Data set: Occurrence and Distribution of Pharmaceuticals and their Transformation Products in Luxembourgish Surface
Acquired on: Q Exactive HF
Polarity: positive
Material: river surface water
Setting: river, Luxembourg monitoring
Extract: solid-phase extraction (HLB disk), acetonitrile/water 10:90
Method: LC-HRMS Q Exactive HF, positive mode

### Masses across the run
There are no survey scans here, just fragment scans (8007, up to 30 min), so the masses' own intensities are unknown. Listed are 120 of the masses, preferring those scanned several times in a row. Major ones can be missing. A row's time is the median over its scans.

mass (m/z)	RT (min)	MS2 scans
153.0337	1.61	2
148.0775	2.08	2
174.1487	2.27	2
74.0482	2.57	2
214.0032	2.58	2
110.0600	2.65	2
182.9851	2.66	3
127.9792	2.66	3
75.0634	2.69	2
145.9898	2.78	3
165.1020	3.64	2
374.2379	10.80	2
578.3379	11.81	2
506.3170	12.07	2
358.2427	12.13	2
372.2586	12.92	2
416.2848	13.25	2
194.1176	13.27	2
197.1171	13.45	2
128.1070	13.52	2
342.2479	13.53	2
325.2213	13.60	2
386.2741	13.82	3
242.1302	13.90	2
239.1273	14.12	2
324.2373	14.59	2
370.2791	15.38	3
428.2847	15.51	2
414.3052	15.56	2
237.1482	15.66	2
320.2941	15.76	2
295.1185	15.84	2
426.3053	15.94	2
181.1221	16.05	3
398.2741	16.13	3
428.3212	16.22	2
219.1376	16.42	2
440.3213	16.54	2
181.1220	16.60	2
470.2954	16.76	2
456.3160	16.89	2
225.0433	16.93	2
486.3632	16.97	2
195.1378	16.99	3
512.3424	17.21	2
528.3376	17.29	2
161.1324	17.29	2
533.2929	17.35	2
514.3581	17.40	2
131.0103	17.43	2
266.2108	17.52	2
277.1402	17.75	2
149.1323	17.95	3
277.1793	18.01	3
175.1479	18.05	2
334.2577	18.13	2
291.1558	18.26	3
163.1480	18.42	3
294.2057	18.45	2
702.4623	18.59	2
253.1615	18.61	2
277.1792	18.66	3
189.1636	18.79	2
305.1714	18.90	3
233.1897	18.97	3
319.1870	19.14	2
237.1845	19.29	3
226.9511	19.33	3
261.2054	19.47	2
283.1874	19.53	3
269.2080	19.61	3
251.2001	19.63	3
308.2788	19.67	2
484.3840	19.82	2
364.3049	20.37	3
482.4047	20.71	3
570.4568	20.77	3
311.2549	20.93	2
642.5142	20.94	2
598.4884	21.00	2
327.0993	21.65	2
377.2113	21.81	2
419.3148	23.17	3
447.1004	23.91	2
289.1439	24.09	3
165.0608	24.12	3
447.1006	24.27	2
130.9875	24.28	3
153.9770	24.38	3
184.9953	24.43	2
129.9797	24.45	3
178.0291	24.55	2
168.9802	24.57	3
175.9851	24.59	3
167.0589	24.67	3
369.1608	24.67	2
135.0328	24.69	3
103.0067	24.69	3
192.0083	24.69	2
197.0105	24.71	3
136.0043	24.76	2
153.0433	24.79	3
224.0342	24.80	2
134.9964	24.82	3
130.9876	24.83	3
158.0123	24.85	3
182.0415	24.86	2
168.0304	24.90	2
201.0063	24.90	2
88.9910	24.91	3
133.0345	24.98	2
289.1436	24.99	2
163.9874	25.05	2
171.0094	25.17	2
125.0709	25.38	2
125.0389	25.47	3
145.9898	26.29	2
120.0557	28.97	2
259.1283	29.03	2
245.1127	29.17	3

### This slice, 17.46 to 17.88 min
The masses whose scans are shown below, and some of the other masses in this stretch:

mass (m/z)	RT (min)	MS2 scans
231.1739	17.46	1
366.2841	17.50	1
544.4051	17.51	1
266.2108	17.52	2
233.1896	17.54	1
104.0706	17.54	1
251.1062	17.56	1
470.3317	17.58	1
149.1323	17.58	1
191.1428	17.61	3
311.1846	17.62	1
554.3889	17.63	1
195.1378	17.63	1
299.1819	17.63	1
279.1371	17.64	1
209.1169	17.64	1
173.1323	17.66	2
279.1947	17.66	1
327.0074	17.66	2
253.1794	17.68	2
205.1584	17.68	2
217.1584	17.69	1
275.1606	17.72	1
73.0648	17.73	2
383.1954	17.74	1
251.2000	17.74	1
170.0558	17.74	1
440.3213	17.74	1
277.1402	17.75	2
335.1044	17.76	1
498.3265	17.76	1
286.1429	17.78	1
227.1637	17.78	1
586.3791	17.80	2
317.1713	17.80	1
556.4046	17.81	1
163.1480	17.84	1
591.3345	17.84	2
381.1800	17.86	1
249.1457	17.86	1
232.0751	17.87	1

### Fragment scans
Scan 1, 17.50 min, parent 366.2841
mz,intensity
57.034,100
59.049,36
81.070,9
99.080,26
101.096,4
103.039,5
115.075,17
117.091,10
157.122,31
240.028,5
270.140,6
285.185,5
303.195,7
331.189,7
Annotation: Likely formula C18H36O6 ([M+NH4]+, ion C18H40NO6+).
Peaks:
  57.034: C3H5O+
  59.049: C3H7O+
  81.070: C6H9+
  99.080: C6H11O+
  101.096: C6H13O+
  103.039: C4H7O3+
  115.075: C6H11O2+
  117.091: C6H13O2+
  157.122: C9H17O2+
Ranked candidates for C18H36O6 [M+NH4]+:
  0.38 C=CCOCC(C)OCC(C)OCC(C)OCC(C)OCC(C)O
  0.17 C=CCOC(C)COC(C)COC(C)COC(C)COC(C)CO
  0.16 CC1COC(C)COC(C)COC(C)COC(C)COC(C)CO1
  0.29 other

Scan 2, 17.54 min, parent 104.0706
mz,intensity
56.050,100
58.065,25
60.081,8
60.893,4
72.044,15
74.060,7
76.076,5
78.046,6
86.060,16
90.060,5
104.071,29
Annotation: Likely formula C4H9NO2 ([M+H]+, ion C4H10NO2+).
Peaks:
  56.050: C3H6N+ (loss of CH4O2)
  58.065: C3H8N+ (loss of CH2O2)
  60.081: C3H10N+ (loss of CO2)
  72.044: C3H6NO+ (loss of CH4O)
  74.060: C3H8NO+ (loss of CH2O)
  76.076: C3H10NO+ (loss of CO)
  86.060: C4H8NO+ (loss of H2O)
  104.071: precursor

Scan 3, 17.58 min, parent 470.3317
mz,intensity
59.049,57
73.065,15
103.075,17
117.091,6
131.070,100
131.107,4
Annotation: Low-mass fragments fit 59.049 C3H7O+. Formula candidates: C22H48NO9+, score 0.43; C26H48NO4S+, score 0.13.

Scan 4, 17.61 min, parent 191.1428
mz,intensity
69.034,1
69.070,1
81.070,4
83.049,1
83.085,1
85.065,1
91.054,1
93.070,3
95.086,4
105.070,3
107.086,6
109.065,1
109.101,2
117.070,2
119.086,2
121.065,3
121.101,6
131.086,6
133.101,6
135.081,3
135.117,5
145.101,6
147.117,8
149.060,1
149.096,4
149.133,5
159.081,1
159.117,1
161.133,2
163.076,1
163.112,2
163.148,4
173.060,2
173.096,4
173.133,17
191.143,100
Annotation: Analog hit: Dihydrojasmonic Acid | CCCCCC1C(=O)CCC1CC(=O)O | [M+H-2H2O]+ | delta +14.0157 | +CH2. (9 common, 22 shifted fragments) Ion formula C13H19O+. Most simply one more CH2 (methylated form or homolog), position undetermined. The formula is firmer than the structure.
Peaks:
  69.034: C4H5O+
  69.070: C5H9+
  81.070: C6H9+
  83.049: C5H7O+
  83.085: C6H11+
  85.065: C5H9O+
  91.054: C7H7+
  93.070: C7H9+ (loss of C6H10O)
  95.086: C7H11+ (loss of C6H8O)
  105.070: C8H9+ (loss of C5H10O)
  107.086: C8H11+ (loss of C5H8O)
  109.065: C7H9O+ (loss of C6H10)
  109.101: C8H13+ (loss of C5H6O)
  117.070: C9H9+ (loss of C4H10O)
  119.086: C9H11+ (loss of C4H8O)
  121.065: C8H9O+ (loss of C5H10)
  121.101: C9H13+ (loss of C4H6O)
  131.086: C10H11+ (loss of C3H8O)
  133.101: C10H13+ (loss of C3H6O)
  135.081: C9H11O+ (loss of C4H8)
  135.117: C10H15+ (loss of C3H4O)
  145.101: C11H13+ (loss of C2H6O)
  147.117: C11H15+ (loss of C2H4O)
  149.096: C10H13O+ (loss of C3H6)
  149.133: C11H17+ (loss of C2H2O)
  159.117: C12H15+ (loss of CH4O)
  161.133: C12H17+ (loss of CH2O)
  163.112: C11H15O+ (loss of C2H4)
  163.148: C12H19+ (loss of CO)
  173.133: C13H17+ (loss of H2O)
  191.143: precursor

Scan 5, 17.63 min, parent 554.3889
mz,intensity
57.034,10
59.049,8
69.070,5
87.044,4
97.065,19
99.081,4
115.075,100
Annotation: Likely formula C27H52O10 ([M+NH4]+, ion C27H56NO10+).
Peaks:
  57.034: C3H5O+
  59.049: C3H7O+
  69.070: C5H9+
  87.044: C4H7O2+
  97.065: C6H9O+
  99.081: C6H11O+
  115.075: C6H11O2+
Ranked candidates for C27H52O10 [M+NH4]+:
  0.11 CC(COCC1CO1)OCC(C)OCC(C)OCC(C)OCC(C)OCC(C)OCC(C)OCC1CO1
  0.89 other

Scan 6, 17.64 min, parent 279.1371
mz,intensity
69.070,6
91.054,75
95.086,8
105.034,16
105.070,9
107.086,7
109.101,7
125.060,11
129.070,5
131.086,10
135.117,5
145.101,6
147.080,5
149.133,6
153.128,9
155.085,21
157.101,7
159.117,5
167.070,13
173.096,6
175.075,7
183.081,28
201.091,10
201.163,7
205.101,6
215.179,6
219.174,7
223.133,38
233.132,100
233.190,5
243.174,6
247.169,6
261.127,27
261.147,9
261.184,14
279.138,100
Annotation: Tentative composition C19H19O2+.
Peaks:
  69.070: C5H9+
  91.054: C7H7+
  95.086: C7H11+
  105.034: C7H5O+
  105.070: C8H9+
  107.086: C8H11+
  109.101: C8H13+
  125.060: C7H9O2+
  129.070: C10H9+
  131.086: C10H11+
  145.101: C11H13+
  147.080: C10H11O+
  155.085: C12H11+
  157.101: C12H13+
  159.117: C12H15+
  173.096: C12H13O+
  175.075: C11H11O2+
  183.081: C13H11O+ (loss of C6H8O)
  201.091: C13H13O2+ (loss of C6H6)
  205.101: C16H13+ (loss of C3H6O2)
  233.132: C18H17+ (loss of CH2O2)
  261.127: C19H17O+ (loss of H2O)
  279.138: precursor

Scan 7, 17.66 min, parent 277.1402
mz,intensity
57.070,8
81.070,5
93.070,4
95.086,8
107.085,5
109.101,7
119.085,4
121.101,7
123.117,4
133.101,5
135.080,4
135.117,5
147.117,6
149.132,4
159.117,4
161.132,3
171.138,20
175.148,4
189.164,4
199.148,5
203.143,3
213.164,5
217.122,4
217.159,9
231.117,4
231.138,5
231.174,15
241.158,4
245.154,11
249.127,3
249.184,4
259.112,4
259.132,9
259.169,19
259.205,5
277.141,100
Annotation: Composition C14H22NaO4+; not identified further. This ion alone may not settle the call.
Peaks:
  57.070: C4H9+
  81.070: C6H9+
  93.070: C7H9+
  95.086: C7H11+
  107.085: C8H11+
  109.101: C8H13+
  119.085: C9H11+
  121.101: C9H13+
  123.117: C9H15+
  133.101: C10H13+
  135.080: C9H11O+
  135.117: C10H15+
  147.117: C11H15+
  149.132: C11H17+
  159.117: C12H15+
  161.132: C12H17+
  171.138: C10H19O2+
  175.148: C13H19+
  203.143: C14H19O+
  217.122: C14H17O2+
  277.141: precursor

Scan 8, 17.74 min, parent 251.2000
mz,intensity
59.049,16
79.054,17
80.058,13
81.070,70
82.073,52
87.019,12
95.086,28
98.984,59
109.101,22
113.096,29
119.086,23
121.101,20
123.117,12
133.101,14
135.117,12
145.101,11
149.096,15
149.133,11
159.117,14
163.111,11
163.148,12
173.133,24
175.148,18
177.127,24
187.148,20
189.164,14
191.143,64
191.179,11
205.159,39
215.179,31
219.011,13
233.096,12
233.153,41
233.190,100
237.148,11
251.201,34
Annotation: Composition C16H27O2+; not identified further.
Peaks:
  59.049: C3H7O+
  79.054: C6H7+
  81.070: C6H9+
  95.086: C7H11+
  109.101: C8H13+
  113.096: C7H13O+
  119.086: C9H11+
  121.101: C9H13+
  123.117: C9H15+
  133.101: C10H13+
  135.117: C10H15+
  149.096: C10H13O+
  149.133: C11H17+
  163.111: C11H15O+ (loss of C5H12O)
  163.148: C12H19+ (loss of C4H8O2)
  173.133: C13H17+
  175.148: C13H19+ (loss of C3H8O2)
  177.127: C12H17O+ (loss of C4H10O)
  187.148: C14H19+
  189.164: C14H21+ (loss of C2H6O2)
  191.143: C13H19O+ (loss of C3H8O)
  191.179: C14H23+ (loss of C2H4O2)
  205.159: C14H21O+ (loss of C2H6O)
  215.179: C16H23+ (loss of 2 H2O)
  233.190: C16H25O+ (loss of H2O)
  251.201: precursor

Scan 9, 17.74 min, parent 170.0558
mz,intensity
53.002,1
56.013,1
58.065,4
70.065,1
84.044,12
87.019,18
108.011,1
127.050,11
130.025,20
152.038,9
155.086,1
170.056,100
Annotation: Likely formula C6H7N3O3 ([M+H]+, ion C6H8N3O3+).
Peaks:
  53.002: C3HO+
  56.013: C2H2NO+
  58.065: C3H8N+
  70.065: C4H8N+ (loss of C2N2O3)
  84.044: C4H6NO+ (loss of C2H2N2O2)
  87.019: C2H3N2O2+ (loss of C4H5NO)
  127.050: C5H7N2O2+ (loss of HNCO)
  130.025: C3H4N3O3+ (loss of C3H4)
  170.056: precursor
Ranked candidates for C6H7N3O3 [M+H]+:
  0.12 6-prop-2-enoxy-1H-1,3,5-triazine-2,4-dione, C=CCOc1nc(=O)[nH]c(=O)[nH]1
  0.08 1-prop-2-enyl-1,3,5-triazinane-2,4,6-trione, C=CCn1c(=O)[nH]c(=O)[nH]c1=O
  0.80 other

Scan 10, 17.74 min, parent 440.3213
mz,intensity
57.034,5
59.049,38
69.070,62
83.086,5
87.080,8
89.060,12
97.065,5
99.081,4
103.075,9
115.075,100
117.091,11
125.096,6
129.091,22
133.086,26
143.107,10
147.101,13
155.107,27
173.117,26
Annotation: Likely formula C21H42O8 ([M+NH4]+, ion C21H46NO8+).
Peaks:
  57.034: C3H5O+
  59.049: C3H7O+
  69.070: C5H9+
  83.086: C6H11+
  87.080: C5H11O+
  89.060: C4H9O2+
  97.065: C6H9O+
  99.081: C6H11O+
  103.075: C5H11O2+
  115.075: C6H11O2+
  117.091: C6H13O2+
  125.096: C8H13O+
  129.091: C7H13O2+
  133.086: C6H13O3+
  143.107: C8H15O2+
  147.101: C7H15O3+
  155.107: C9H15O2+
  173.117: C9H17O3+

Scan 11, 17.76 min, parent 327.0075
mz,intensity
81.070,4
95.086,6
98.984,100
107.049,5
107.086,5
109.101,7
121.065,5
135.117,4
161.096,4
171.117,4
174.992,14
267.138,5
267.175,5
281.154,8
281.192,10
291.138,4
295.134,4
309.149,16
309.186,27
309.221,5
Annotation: Likely formula C9H18Cl3O4P ([M+H]+, ion C9H19Cl3O4P+).
Peaks:
  81.070: C6H9+
  95.086: C7H11+
  107.049: C7H7O+
  107.086: C8H11+
  109.101: C8H13+
  121.065: C8H9O+

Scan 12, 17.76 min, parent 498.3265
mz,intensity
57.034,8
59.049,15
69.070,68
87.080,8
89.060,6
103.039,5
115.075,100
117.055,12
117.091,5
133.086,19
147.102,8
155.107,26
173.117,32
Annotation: Tentative composition C23H48NO10+.
Peaks:
  57.034: C3H5O+
  59.049: C3H7O+
  69.070: C5H9+
  87.080: C5H11O+
  89.060: C4H9O2+
  103.039: C4H7O3+
  115.075: C6H11O2+
  117.055: C5H9O3+
  117.091: C6H13O2+
  133.086: C6H13O3+
  147.102: C7H15O3+
  155.107: C9H15O2+
  173.117: C9H17O3+

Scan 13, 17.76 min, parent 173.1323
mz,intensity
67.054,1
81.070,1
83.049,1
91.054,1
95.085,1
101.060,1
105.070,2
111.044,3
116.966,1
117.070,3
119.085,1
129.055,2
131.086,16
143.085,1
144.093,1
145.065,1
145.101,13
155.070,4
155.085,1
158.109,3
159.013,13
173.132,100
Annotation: Tentative composition C13H17+.
Peaks:
  67.054: C5H7+
  81.070: C6H9+ (loss of C7H8)
  91.054: C7H7+ (loss of C6H10)
  95.085: C7H11+ (loss of C6H6)
  105.070: C8H9+ (loss of C5H8)
  117.070: C9H9+ (loss of C4H8)
  119.085: C9H11+ (loss of C4H6)
  131.086: C10H11+ (loss of C3H6)
  143.085: C11H11+ (loss of C2H6)
  145.101: C11H13+ (loss of C2H4)
  158.109: C12H14+•
  173.132: precursor
Ranked candidates:
  0.09 1,1,6-Trimethyl-1,2-dihydronaphthalene, Cc1ccc2c(c1)C=CCC2(C)C as [M+H]+
  0.04 4,6,7-trimethyl-1,2,3,4-tetrahydronaphthalen-1-ol, Cc1cc2c(cc1C)C(O)CCC2C as [M+H-H2O]+
  0.87 other

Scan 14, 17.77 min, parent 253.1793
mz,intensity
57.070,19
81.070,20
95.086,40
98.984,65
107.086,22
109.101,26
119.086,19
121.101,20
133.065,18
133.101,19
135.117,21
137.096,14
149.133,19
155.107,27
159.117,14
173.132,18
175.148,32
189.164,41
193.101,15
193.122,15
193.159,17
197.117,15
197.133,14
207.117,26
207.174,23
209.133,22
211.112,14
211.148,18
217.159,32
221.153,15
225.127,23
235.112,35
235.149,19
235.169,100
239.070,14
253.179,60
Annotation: Likely formula C15H24O3 ([M+H]+, ion C15H25O3+).
Peaks:
  57.070: C4H9+
  81.070: C6H9+
  95.086: C7H11+
  107.086: C8H11+
  109.101: C8H13+
  119.086: C9H11+
  121.101: C9H13+
  133.065: C9H9O+
  133.101: C10H13+
  135.117: C10H15+
  137.096: C9H13O+
  149.133: C11H17+
  155.107: C9H15O2+ (loss of C6H10O)
  159.117: C12H15+
  173.132: C13H17+
  175.148: C13H19+ (loss of C2H6O3)
  189.164: C14H21+ (loss of CH2O2 + H2O)
  193.122: C12H17O2+ (loss of C3H8O)
  193.159: C13H21O+ (loss of C2H4O2)
  197.117: C11H17O3+ (loss of C4H8)
  207.174: C14H23O+ (loss of CH2O2)
  217.159: C15H21O+ (loss of 2 H2O)
  221.153: C14H21O2+ (loss of CH4O)
  235.169: C15H23O2+ (loss of H2O)
  253.179: precursor

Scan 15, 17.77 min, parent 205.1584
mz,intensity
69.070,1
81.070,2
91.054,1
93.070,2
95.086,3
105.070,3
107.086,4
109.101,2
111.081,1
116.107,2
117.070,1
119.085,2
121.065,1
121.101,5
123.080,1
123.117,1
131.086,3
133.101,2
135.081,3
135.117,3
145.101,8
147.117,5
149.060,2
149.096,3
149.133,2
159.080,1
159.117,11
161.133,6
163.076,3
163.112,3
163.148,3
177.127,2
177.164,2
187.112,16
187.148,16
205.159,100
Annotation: Composition C14H21O+; not identified further.
Peaks:
  69.070: C5H9+
  81.070: C6H9+
  91.054: C7H7+
  93.070: C7H9+
  95.086: C7H11+
  105.070: C8H9+
  107.086: C8H11+ (loss of C6H10O)
  109.101: C8H13+ (loss of C6H8O)
  111.081: C7H11O+ (loss of C7H10)
  117.070: C9H9+ (loss of C5H12O)
  119.085: C9H11+ (loss of C5H10O)
  121.065: C8H9O+ (loss of C6H12)
  121.101: C9H13+ (loss of C5H8O)
  123.080: C8H11O+ (loss of C6H10)
  123.117: C9H15+ (loss of C5H6O)
  131.086: C10H11+ (loss of C4H10O)
  133.101: C10H13+ (loss of C4H8O)
  135.081: C9H11O+ (loss of C5H10)
  135.117: C10H15+ (loss of C4H6O)
  145.101: C11H13+ (loss of C3H8O)
  147.117: C11H15+ (loss of C3H6O)
  149.096: C10H13O+ (loss of C4H8)
  149.133: C11H17+ (loss of C3H4O)
  159.117: C12H15+ (loss of C2H6O)
  161.133: C12H17+ (loss of C2H4O)
  163.112: C11H15O+ (loss of C3H6)
  163.148: C12H19+ (loss of C2H2O)
  177.127: C12H17O+ (loss of C2H4)
  177.164: C13H21+ (loss of CO)
  187.148: C14H19+ (loss of H2O)
  205.159: precursor

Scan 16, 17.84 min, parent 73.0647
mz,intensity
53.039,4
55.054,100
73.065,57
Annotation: Likely formula C4H8O ([M+H]+, ion C4H9O+). Class: Organooxygen compounds.
Peaks:
  55.054: C4H7+ (loss of H2O)
  73.065: precursor
Ranked candidates for C4H8O [M+H]+:
  0.47 Butanone, CCC(C)=O
  0.11 2-methylpropanal, CC(C)C=O
  0.42 other

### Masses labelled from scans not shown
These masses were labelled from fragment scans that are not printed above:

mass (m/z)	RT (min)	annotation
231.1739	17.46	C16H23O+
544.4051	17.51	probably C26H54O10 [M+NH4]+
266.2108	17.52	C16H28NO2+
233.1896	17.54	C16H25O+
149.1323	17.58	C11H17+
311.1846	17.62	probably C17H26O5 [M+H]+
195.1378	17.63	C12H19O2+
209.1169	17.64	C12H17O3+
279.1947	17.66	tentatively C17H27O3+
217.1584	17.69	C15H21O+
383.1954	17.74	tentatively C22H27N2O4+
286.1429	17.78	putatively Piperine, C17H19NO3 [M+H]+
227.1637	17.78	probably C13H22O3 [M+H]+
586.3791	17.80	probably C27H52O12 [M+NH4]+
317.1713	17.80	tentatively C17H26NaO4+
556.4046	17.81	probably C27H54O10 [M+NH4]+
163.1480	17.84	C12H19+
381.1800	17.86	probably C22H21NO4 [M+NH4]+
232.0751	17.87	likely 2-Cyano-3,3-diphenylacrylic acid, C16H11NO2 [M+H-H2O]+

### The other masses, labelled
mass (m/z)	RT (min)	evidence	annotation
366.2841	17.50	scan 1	probably C18H36O6 [M+NH4]+
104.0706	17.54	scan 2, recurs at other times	probably C4H9NO2 [M+H]+ (perhaps background, or a peak's tail)
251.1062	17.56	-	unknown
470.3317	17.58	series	likely an ethoxylated polymer, in a series with steps of C2H4O
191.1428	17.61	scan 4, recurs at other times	C13H19O+ (perhaps background, or a peak's tail)
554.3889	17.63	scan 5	probably C27H52O10 [M+NH4]+
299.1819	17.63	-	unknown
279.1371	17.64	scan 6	tentatively C19H19O2+
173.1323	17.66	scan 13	tentatively C13H17+
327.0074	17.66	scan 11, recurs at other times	probably C9H18Cl3O4P [M+H]+ (perhaps background, or a peak's tail)
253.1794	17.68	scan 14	probably C15H24O3 [M+H]+
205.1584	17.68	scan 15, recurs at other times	C14H21O+ (perhaps background, or a peak's tail)
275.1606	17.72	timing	probably [M+Na]+ of the molecule that gives 253.1794 (C15H24O3)
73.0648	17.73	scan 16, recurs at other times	probably C4H8O [M+H]+ (perhaps background, or a peak's tail)
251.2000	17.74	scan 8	C16H27O2+
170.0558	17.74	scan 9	probably C6H7N3O3 [M+H]+
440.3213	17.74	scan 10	probably C21H42O8 [M+NH4]+, in a PEG-type series, so probably a contaminant
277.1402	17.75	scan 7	probably C14H22NaO4+
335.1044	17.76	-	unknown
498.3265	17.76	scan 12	tentatively C23H48NO10+
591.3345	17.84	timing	probably [M+Na]+ of the molecule that gives 586.3791 (C27H52O12)
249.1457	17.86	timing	probably [M+Na]+ of the molecule that gives 227.1637 (C13H22O3)

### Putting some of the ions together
- At 17.68 min, 2 masses probably come from one molecule, C15H24O3: 253.1794 [M+H]+ and 275.1606 [M+Na]+.
- At 17.78 min, 2 masses probably come from one molecule, C13H22O3: 227.1637 [M+H]+ and 249.1457 [M+Na]+.
- At 17.80 min, 2 masses probably come from one molecule, C27H52O12: 586.3791 [M+NH4]+ and 591.3345 [M+Na]+.